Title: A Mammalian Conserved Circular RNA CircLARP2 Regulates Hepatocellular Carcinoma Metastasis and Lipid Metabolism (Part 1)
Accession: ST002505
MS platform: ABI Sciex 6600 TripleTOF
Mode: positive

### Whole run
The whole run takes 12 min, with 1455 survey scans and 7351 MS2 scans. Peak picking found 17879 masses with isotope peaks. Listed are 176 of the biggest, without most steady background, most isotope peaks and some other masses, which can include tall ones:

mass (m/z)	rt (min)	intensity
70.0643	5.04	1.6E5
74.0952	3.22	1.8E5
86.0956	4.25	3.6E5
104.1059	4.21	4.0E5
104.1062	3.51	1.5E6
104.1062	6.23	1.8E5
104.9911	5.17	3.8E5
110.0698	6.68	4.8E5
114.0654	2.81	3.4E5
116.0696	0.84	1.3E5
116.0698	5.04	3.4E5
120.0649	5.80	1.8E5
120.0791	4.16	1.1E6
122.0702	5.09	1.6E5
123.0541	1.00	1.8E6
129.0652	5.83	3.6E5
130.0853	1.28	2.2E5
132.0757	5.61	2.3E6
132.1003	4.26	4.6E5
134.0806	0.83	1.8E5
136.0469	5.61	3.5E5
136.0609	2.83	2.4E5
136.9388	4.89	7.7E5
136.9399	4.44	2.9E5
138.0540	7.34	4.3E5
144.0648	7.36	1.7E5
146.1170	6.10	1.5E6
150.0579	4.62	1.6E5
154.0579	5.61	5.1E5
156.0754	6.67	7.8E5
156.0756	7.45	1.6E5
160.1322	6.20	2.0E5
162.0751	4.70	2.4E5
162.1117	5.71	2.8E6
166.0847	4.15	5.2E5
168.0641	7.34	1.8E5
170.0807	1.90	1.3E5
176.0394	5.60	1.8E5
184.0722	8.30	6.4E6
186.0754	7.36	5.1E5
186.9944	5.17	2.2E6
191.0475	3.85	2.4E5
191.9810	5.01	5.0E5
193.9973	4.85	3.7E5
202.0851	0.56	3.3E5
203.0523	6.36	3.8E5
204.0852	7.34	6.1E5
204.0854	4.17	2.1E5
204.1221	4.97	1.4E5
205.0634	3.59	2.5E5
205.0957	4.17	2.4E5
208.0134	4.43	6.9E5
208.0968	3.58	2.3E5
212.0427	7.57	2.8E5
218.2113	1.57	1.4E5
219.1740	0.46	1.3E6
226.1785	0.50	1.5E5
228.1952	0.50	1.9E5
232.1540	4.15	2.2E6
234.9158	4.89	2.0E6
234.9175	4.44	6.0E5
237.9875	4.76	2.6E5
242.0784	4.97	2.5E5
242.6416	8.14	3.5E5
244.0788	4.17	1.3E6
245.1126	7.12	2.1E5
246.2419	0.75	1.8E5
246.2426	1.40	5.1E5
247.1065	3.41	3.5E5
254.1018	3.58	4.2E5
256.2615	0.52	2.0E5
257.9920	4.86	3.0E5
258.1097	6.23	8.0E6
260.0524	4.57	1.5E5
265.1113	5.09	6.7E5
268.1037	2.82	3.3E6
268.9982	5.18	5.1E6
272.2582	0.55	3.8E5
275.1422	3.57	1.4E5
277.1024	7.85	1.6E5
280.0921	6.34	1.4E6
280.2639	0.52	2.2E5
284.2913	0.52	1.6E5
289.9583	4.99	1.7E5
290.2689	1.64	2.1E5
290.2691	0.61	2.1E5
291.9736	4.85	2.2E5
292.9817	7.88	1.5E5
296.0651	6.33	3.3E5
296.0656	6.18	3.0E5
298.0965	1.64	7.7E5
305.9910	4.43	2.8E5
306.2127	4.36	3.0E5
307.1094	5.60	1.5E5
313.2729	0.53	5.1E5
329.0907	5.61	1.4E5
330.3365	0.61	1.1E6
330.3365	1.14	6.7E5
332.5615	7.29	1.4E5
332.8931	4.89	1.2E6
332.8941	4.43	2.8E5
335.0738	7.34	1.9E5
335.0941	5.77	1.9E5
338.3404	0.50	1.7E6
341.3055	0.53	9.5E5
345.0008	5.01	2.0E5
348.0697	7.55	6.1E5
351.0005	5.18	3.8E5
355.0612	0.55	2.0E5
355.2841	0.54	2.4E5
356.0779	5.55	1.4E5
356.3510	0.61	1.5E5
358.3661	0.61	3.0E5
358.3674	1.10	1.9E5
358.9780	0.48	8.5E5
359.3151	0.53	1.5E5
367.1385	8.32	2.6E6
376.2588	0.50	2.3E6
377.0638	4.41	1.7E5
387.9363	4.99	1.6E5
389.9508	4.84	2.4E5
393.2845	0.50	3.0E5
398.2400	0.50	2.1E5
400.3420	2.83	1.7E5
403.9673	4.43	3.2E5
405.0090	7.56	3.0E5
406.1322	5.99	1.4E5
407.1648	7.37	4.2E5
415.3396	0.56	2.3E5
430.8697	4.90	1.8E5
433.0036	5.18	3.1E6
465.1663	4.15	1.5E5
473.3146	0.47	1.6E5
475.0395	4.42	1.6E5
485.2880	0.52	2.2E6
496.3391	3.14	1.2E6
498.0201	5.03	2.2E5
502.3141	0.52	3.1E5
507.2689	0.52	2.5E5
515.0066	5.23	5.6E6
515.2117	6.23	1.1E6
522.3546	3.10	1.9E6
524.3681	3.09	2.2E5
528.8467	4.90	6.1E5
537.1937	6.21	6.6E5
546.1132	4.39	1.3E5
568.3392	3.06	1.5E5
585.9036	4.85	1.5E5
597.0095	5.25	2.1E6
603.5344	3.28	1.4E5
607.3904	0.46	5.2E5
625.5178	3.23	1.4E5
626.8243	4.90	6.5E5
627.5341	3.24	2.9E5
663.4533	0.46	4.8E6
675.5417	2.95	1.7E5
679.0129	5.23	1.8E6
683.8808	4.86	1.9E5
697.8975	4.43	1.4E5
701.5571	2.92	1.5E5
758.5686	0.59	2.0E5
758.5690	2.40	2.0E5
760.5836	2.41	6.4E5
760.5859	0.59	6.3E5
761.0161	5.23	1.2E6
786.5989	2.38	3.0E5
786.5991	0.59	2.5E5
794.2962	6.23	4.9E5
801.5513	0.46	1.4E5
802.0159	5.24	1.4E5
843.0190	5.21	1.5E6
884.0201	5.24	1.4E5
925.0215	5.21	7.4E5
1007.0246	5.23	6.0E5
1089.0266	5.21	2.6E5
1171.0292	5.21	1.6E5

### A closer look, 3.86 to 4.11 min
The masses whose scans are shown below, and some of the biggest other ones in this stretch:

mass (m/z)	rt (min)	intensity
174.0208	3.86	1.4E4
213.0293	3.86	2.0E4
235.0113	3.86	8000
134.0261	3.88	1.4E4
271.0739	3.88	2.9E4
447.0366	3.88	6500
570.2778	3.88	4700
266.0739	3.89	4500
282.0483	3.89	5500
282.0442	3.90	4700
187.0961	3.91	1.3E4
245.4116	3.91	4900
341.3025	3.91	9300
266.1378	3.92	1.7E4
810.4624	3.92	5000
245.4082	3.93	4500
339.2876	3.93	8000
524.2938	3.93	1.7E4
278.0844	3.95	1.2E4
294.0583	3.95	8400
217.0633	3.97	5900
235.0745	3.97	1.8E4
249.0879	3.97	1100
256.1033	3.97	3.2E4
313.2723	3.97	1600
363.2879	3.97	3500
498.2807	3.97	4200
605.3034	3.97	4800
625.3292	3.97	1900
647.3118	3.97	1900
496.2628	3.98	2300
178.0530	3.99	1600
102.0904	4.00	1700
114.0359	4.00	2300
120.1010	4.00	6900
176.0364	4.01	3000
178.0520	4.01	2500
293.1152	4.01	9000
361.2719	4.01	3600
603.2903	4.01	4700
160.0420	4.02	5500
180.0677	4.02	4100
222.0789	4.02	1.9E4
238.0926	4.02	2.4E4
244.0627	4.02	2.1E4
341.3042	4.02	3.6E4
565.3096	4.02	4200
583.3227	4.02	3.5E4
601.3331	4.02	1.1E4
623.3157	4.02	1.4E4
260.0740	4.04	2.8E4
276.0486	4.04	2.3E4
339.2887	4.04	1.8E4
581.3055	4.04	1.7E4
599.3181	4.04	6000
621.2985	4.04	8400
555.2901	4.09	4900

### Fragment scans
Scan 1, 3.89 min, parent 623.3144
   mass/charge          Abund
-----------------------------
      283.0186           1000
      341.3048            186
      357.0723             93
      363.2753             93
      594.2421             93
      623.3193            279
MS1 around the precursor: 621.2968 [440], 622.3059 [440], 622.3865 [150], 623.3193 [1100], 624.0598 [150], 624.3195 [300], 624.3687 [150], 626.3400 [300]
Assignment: Tentatively the lipid LPI 18:0 (C27H53O12P, [M+Na]+).
Peaks: 341.3048 = C21H41O3+ | 623.3193 = precursor

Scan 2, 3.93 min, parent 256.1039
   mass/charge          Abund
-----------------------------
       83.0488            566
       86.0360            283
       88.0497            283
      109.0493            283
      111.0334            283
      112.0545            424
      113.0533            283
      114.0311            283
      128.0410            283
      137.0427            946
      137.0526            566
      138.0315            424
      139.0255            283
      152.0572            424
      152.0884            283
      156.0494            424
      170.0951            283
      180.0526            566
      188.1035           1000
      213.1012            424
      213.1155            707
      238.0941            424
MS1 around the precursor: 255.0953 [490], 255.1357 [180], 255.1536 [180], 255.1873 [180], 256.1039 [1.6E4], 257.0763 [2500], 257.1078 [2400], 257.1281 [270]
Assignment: Tentative composition C9H14N5O4+. Another ion of the same compound would help confirm this.
Peaks: 83.0488 = C5H7O+ | 139.0255 = C4H3N4O2+ | 152.0572 = C5H6N5O+ | 188.1035 = C7H14N3O3+ | 238.0941 = C9H12N5O3+

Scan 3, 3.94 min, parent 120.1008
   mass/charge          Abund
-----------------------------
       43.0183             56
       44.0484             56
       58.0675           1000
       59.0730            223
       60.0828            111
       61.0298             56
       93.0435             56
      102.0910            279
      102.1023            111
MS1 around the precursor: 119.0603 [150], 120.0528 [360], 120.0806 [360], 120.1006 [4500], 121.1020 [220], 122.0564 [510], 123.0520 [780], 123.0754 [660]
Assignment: The ion is C5H14NO2+. This scan alone may not settle the call. Some main peaks are unassigned, so the spectrum may be mixed.

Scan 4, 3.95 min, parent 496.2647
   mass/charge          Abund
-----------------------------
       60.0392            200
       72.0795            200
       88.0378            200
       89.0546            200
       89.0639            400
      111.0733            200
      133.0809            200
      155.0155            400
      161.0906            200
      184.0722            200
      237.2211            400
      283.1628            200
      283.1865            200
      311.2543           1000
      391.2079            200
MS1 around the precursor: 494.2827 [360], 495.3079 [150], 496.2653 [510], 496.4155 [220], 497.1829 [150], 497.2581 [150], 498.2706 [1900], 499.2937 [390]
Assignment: Tentative composition C22H43NO9P+. This scan alone may not settle the call.

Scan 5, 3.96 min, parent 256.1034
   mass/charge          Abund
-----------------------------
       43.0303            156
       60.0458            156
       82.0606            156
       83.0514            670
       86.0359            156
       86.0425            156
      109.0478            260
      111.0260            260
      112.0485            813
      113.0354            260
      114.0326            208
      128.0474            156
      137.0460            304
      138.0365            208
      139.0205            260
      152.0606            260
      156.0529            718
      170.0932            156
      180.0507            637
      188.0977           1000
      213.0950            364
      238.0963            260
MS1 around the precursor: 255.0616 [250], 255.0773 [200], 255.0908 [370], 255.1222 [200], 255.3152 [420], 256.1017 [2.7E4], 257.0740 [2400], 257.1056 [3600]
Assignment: Low-mass fragments fit 109.0478 C3H9O4+.

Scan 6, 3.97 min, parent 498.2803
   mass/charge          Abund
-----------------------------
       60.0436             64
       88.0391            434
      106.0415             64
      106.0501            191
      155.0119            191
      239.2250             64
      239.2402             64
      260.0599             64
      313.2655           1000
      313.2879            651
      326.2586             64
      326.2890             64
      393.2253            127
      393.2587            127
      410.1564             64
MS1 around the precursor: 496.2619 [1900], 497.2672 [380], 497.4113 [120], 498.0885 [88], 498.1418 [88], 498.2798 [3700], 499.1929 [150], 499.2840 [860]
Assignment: Tentatively the lipid LPS 16:0 (C22H44NO9P, [M+H]+).
Peaks: 60.0436 = C2H6NO+ | 88.0391 = C3H6NO2+ | 106.0501 = C3H8NO3+ | 393.2253 = C22H33O6+

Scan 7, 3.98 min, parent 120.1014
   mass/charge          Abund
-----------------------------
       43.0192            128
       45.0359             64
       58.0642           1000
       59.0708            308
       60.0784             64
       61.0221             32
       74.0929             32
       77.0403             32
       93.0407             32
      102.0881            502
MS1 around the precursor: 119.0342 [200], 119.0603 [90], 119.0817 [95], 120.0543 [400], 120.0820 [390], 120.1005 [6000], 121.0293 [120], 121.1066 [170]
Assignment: The ion is C5H14NO2+. This scan alone may not settle the call.
Structure candidates for C5H13NO2 [M+H]+, most likely first: 1-hydroxy-2-(trimethylazaniumyl)ethanolate, C[N+](C)(C)CC([O-])O 0.17 | none of these 0.83
Peaks: 43.0192 = C2H3O+ | 58.0642 = C3H8N+

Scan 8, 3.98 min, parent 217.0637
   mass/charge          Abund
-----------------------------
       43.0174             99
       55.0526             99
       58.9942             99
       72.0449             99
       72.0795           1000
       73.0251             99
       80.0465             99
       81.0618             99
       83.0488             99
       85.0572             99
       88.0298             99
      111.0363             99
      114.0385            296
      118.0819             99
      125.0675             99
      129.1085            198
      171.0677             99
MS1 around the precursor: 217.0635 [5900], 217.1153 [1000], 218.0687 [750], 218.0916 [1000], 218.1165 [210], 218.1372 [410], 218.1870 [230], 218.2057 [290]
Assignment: The ion is C8H13N2O3S+. Another ion of the same compound would help confirm this.
Peaks: 43.0174 = C2H3O+ | 55.0526 = C4H7+ | 58.9942 = C2H3S+ | 72.0449 = C3H6NO+ | 72.0795 = C4H10N+ | 83.0488 = C5H7O+

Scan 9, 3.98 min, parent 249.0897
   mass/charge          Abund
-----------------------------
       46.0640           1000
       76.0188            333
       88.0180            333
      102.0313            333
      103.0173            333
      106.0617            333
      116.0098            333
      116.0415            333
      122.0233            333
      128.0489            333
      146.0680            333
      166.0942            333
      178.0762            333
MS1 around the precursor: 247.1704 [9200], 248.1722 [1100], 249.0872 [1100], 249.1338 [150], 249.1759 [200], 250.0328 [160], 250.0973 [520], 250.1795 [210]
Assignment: Tentative composition C9H17N2O4S+. Class: Carboxylic acids and derivatives. This scan alone may not settle the call.
Structure candidates for C9H16N2O4S [M+H]+, most likely first: 2-[(2-acetamidoacetyl)amino]-4-methylsulfanylbutanoic acid, CSCCC(NC(=O)CNC(C)=O)C(=O)O 0.11 | CSCCC(NC(=O)C(N)C(C)=O)C(=O)O (in silico) 0.03 | none of these 0.86
Peaks: 46.0640 = C2H8N+ | 122.0233 = C6H4NO2+ | 128.0489 = C9H6N+

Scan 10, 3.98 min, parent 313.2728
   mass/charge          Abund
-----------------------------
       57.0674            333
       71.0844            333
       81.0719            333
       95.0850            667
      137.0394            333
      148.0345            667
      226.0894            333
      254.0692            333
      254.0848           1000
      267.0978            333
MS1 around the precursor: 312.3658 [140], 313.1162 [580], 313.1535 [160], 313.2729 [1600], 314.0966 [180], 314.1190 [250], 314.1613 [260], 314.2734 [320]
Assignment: The ion is C19H37O3+. Possibly formed in the source. Some main peaks are unassigned, so the spectrum may be mixed.

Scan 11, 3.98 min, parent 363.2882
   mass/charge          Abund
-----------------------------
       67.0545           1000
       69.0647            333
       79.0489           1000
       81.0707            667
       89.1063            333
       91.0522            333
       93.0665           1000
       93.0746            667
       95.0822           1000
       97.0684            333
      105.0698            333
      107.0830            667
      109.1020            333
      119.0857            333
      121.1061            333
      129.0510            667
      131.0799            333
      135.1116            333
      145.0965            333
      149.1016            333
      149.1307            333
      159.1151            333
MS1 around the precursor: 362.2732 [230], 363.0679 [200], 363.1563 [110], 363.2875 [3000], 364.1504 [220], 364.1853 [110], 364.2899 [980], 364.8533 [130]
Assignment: The ion is C23H39O3+. Some main peaks are unassigned, so the spectrum may be mixed.

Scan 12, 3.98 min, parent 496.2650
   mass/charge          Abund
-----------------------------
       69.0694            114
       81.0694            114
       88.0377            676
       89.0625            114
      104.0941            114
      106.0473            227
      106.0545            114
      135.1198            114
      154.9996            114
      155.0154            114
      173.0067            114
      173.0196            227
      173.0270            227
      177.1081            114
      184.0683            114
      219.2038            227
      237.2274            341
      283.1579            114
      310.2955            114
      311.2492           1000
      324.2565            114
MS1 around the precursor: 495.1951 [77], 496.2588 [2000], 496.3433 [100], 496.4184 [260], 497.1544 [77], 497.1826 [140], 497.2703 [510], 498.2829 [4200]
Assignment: Tentatively the lipid LPS 16:1 (C22H42NO9P, [M+H]+). This scan alone may not settle the call.
Peaks: 69.0694 = C5H9+ | 81.0694 = C6H9+ | 88.0377 = C3H6NO2+ | 173.0067 = C6H5O6+ | 173.0196 = C3H10O6P+

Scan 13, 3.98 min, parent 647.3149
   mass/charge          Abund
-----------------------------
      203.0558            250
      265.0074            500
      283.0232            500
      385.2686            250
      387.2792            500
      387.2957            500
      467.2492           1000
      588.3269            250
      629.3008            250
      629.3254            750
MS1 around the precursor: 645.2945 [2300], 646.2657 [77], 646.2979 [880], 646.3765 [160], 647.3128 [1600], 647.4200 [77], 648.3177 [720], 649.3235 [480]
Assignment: Precursor loses H2O to 629.3008, C6H12O6 to 467.2492.

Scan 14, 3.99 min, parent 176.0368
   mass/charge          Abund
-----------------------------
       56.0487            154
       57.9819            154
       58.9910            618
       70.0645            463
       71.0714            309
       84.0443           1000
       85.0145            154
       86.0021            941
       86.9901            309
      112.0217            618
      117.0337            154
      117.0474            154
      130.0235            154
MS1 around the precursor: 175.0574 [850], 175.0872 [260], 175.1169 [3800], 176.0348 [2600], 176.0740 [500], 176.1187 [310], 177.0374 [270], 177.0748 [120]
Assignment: The ion is C6H10NO3S+. This scan alone may not settle the call.
Structure candidates for C6H9NO3S [M+H]+, most likely first: 2-acetyl-1,3-thiazolidine-4-carboxylic acid, CC(=O)C1NC(C(=O)O)CS1 0.23 | O=CCC1NC(C(=O)O)CS1 (in silico) 0.04 | none of these 0.73
Peaks: 56.0487 = C3H6N+ | 70.0645 = C4H8N+ | 84.0443 = C4H6NO+ | 86.9901 = C3H3OS+ | 112.0217 = C5H6NS+

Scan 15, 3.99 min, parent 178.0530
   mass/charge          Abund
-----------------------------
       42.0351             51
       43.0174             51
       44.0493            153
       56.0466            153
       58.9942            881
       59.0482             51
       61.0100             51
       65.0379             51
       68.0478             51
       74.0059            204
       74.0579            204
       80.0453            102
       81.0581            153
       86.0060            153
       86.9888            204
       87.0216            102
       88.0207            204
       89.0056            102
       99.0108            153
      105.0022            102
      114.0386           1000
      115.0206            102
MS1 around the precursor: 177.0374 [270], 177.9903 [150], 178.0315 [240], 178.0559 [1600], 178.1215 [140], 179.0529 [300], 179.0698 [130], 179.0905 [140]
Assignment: Ion C6H12NO3S+, likely [M+H]+ of C6H11NO3S; structure open.
Structure candidates for C6H11NO3S [M+H]+, most likely first: 2-(2-hydroxyethyl)-1,3-thiazolidine-4-carboxylic acid, O=C(O)C1CSC(CCO)N1 0.13 | CC(O)C1NC(C(=O)O)CS1 (in silico) 0.07 | 5-methyl-1-oxido-1,4-thiazinan-1-ium-3-carboxylic acid, CC1C[S+]([O-])CC(C(=O)O)N1 0.03 | none of these 0.77
Peaks: 42.0351 = C2H4N+ | 43.0174 = C2H3O+ | 44.0493 = C2H6N+ | 58.9942 = C2H3S+ | 59.0482 = C3H7O+ | 61.0100 = C2H5S+ | 65.0379 = C5H5+ | 68.0478 = C4H6N+ | 74.0059 = C2H4NS+ | 86.0060 = C3H4NS+ | 86.9888 = C3H3OS+ | 88.0207 = C3H6NS+ | 89.0056 = C3H5OS+ | 115.0206 = C5H7OS+

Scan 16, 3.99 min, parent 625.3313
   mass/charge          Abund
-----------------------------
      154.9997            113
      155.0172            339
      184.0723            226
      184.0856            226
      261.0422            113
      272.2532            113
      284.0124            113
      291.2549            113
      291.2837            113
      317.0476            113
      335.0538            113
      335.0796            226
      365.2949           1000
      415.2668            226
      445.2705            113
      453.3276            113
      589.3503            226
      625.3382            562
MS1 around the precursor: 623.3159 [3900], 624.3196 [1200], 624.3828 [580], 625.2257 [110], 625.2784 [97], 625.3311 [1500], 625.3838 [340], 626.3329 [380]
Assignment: Precursor loses HCl to 589.3503, C6H12O6 to 445.2705.

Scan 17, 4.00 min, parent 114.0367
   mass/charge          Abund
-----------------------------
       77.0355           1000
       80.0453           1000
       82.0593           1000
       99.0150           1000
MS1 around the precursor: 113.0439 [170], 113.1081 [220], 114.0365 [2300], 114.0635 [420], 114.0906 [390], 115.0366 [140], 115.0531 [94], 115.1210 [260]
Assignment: Tentative composition C5H8NS+. Some main peaks are unassigned, so the spectrum may be mixed.

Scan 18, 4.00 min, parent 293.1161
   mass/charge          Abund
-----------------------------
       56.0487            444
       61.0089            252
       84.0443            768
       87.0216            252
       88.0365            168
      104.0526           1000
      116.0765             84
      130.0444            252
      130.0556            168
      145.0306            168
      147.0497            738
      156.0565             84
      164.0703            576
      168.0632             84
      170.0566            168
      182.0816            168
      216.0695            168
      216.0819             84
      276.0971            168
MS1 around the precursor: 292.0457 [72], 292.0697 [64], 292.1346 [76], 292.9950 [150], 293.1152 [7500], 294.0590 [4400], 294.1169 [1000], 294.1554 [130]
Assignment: Ion C11H21N2O5S+, likely [M+H]+ of C11H20N2O5S; structure open.
Structure candidates for C11H20N2O5S [M+H]+, most likely first: COC(=O)C(CCSC)NC(=O)CCC(N)C(=O)O (in silico) 0.21 | none of these 0.79
Peaks: 56.0487 = C3H6N+ | 84.0443 = C4H6NO+ | 104.0526 = C4H10NS+ | 145.0306 = C6H9O2S+ | 164.0703 = C9H10NO2+ | 182.0816 = C9H12NO3+ | 216.0695 = C9H14NO3S+

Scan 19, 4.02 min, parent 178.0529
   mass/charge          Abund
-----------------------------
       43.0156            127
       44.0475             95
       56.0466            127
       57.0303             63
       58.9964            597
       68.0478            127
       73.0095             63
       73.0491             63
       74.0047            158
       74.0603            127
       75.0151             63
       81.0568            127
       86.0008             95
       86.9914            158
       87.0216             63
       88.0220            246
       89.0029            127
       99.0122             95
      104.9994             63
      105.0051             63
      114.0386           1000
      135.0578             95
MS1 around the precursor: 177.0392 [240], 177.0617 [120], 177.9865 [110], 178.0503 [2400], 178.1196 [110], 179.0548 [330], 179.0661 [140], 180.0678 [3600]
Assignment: Ion C6H12NO3S+, likely [M+H]+ of C6H11NO3S; structure open. Class: Carboxylic acids and derivatives.
Structure candidates for C6H11NO3S [M+H]+, most likely first: 2-(2-hydroxyethyl)-1,3-thiazolidine-4-carboxylic acid, O=C(O)C1CSC(CCO)N1 0.13 | CC(O)C1NC(C(=O)O)CS1 (in silico) 0.07 | 5-methyl-1-oxido-1,4-thiazinan-1-ium-3-carboxylic acid, CC1C[S+]([O-])CC(C(=O)O)N1 0.03 | none of these 0.77
Peaks: 58.9964 = C2H3S+ | 68.0478 = C4H6N+ | 73.0095 = C3H5S+ | 74.0047 = C2H4NS+ | 74.0603 = C3H8NO+ | 88.0220 = C3H6NS+ | 104.9994 = C3H5O2S+

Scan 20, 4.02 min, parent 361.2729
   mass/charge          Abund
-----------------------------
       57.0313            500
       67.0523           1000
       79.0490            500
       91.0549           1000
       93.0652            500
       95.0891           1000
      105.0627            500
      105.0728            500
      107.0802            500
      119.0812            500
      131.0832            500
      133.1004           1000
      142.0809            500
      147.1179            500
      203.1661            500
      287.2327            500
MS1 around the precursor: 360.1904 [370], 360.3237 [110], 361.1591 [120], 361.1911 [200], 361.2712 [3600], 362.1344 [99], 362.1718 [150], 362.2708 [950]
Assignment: Tentative composition C23H37O3+. This scan alone may not settle the call. Some main peaks are unassigned, so the spectrum may be mixed.

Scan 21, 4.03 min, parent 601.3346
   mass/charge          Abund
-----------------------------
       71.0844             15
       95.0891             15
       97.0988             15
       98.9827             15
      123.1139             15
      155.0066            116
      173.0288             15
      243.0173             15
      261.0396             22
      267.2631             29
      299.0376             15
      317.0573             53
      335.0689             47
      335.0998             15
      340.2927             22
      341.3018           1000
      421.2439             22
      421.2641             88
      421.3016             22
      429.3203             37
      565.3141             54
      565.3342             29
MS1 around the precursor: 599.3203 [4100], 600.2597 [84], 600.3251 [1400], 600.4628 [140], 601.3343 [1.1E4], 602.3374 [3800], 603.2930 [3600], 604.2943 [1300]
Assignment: Comes out with scan 1, and together they fit one molecule, C27H53O12P, as [M+Na]+ there and [M+H]+ here. Likely the lipid LPI 18:0 (C27H53O12P, [M+H]+).
Peaks: 341.3018 = C21H41O3+ | 565.3141 = C27H50O10P+

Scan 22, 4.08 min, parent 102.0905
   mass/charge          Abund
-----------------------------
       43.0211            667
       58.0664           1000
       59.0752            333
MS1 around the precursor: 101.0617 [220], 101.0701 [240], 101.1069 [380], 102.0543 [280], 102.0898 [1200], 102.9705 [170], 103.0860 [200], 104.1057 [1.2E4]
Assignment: Appears at about the same time as scan 3, whose fragments include this mass, so it may be a piece formed before the scan. Without that clue: Tentative composition C5H12NO+. This scan alone may not settle the call.
Peaks: 58.0664 = C3H8N+

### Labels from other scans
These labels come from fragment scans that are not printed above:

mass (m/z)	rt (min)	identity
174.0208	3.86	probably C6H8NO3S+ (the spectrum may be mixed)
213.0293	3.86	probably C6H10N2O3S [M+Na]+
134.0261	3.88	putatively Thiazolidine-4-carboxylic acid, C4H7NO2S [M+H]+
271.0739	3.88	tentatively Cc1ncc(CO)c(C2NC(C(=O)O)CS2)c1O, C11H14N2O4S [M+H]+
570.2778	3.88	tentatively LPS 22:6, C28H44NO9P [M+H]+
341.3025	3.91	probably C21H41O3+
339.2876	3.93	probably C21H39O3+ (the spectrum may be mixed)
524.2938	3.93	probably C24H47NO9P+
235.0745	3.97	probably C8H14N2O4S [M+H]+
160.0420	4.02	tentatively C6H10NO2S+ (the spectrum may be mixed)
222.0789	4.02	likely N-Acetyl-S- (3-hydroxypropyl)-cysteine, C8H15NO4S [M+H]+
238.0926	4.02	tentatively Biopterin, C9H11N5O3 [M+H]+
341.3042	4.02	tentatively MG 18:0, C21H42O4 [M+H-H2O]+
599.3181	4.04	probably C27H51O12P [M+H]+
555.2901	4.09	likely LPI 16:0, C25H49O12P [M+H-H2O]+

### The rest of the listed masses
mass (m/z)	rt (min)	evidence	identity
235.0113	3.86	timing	probably [M+2Na-H]+ of the molecule that gives 213.0293 (C6H10N2O3S)
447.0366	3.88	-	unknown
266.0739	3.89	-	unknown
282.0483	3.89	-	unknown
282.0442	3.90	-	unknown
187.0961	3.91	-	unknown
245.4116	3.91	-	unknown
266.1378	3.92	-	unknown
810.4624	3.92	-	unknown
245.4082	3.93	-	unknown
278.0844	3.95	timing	probably [M+Na]+ of the molecule that gives 256.1033 (tentatively C9H13N5O4)
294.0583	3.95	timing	probably [M+K]+ of the molecule that gives 256.1033 (tentatively C9H13N5O4)
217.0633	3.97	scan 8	probably C8H13N2O3S+
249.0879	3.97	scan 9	tentatively C9H17N2O4S+
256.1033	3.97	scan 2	tentatively C9H14N5O4+, which with 278.0844 and 294.0583 fits [M+H]+ of C9H13N5O4
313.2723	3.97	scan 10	probably C19H37O3+ (the spectrum may be mixed)
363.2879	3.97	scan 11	probably C23H39O3+ (the spectrum may be mixed)
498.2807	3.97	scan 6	tentatively LPS 16:0, C22H44NO9P [M+H]+
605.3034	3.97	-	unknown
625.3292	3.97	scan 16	unknown
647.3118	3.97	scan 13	unknown
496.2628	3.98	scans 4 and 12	tentatively LPS 16:1, C22H42NO9P [M+H]+
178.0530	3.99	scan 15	probably C6H11NO3S [M+H]+
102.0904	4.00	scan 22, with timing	C5H12NO+, probably an in-source fragment of the molecule that gives 120.1010 (C5H14NO2+)
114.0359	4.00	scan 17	tentatively C5H8NS+ (the spectrum may be mixed)
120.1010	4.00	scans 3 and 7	probably C5H14NO2+ (the spectrum may be mixed)
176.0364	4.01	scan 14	probably C6H10NO3S+
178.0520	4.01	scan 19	probably C6H11NO3S [M+H]+
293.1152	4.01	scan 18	probably C11H20N2O5S [M+H]+
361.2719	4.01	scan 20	tentatively C23H37O3+ (the spectrum may be mixed)
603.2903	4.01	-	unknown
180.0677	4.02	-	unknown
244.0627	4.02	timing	probably [M+Na]+ of the molecule that gives 222.0789 (likely N-Acetyl-S- (3-hydroxypropyl)-cysteine)
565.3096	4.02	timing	probably [M+H-2H2O]+ of the molecule that gives 601.3331 (likely LPI 18:0)
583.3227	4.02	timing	probably [M+H-H2O]+ of the molecule that gives 601.3331 (likely LPI 18:0)
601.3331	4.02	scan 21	likely LPI 18:0, C27H53O12P [M+H]+
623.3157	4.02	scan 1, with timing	probably [M+Na]+ of the molecule that gives 601.3331 (likely LPI 18:0)
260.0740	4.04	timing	probably [M+Na]+ of the molecule that gives 238.0926 (tentatively Biopterin)
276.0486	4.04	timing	probably [M+K]+ of the molecule that gives 238.0926 (tentatively Biopterin)
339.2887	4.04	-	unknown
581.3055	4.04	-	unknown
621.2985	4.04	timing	probably [M+Na]+ of the molecule that gives 599.3181 (C27H51O12P)

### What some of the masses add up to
- At 3.86 min, 2 masses probably come from one molecule, C6H10N2O3S: 213.0293 [M+Na]+ and 235.0113 [M+2Na-H]+.
- At 3.97 min, 3 masses probably come from one molecule, C9H13N5O4: 256.1033 [M+H]+, 278.0844 [M+Na]+ and 294.0583 [M+K]+.
- At 4.02 min, 4 masses probably come from one molecule, likely LPI 18:0 (C27H53O12P): 601.3331 [M+H]+, 623.3157 [M+Na]+, 583.3227 [M+H-H2O]+ and 565.3096 [M+H-2H2O]+.
- At 4.02 min, 2 masses probably come from one molecule, likely N-Acetyl-S- (3-hydroxypropyl)-cysteine (C8H15NO4S): 222.0789 [M+H]+ and 244.0627 [M+Na]+.
- At 4.02 min, 3 masses probably come from one molecule, tentatively Biopterin (C9H11N5O3): 238.0926 [M+H]+, 260.0740 [M+Na]+ and 276.0486 [M+K]+.
- At 4.04 min, 2 masses probably come from one molecule, C27H51O12P: 599.3181 [M+H]+ and 621.2985 [M+Na]+.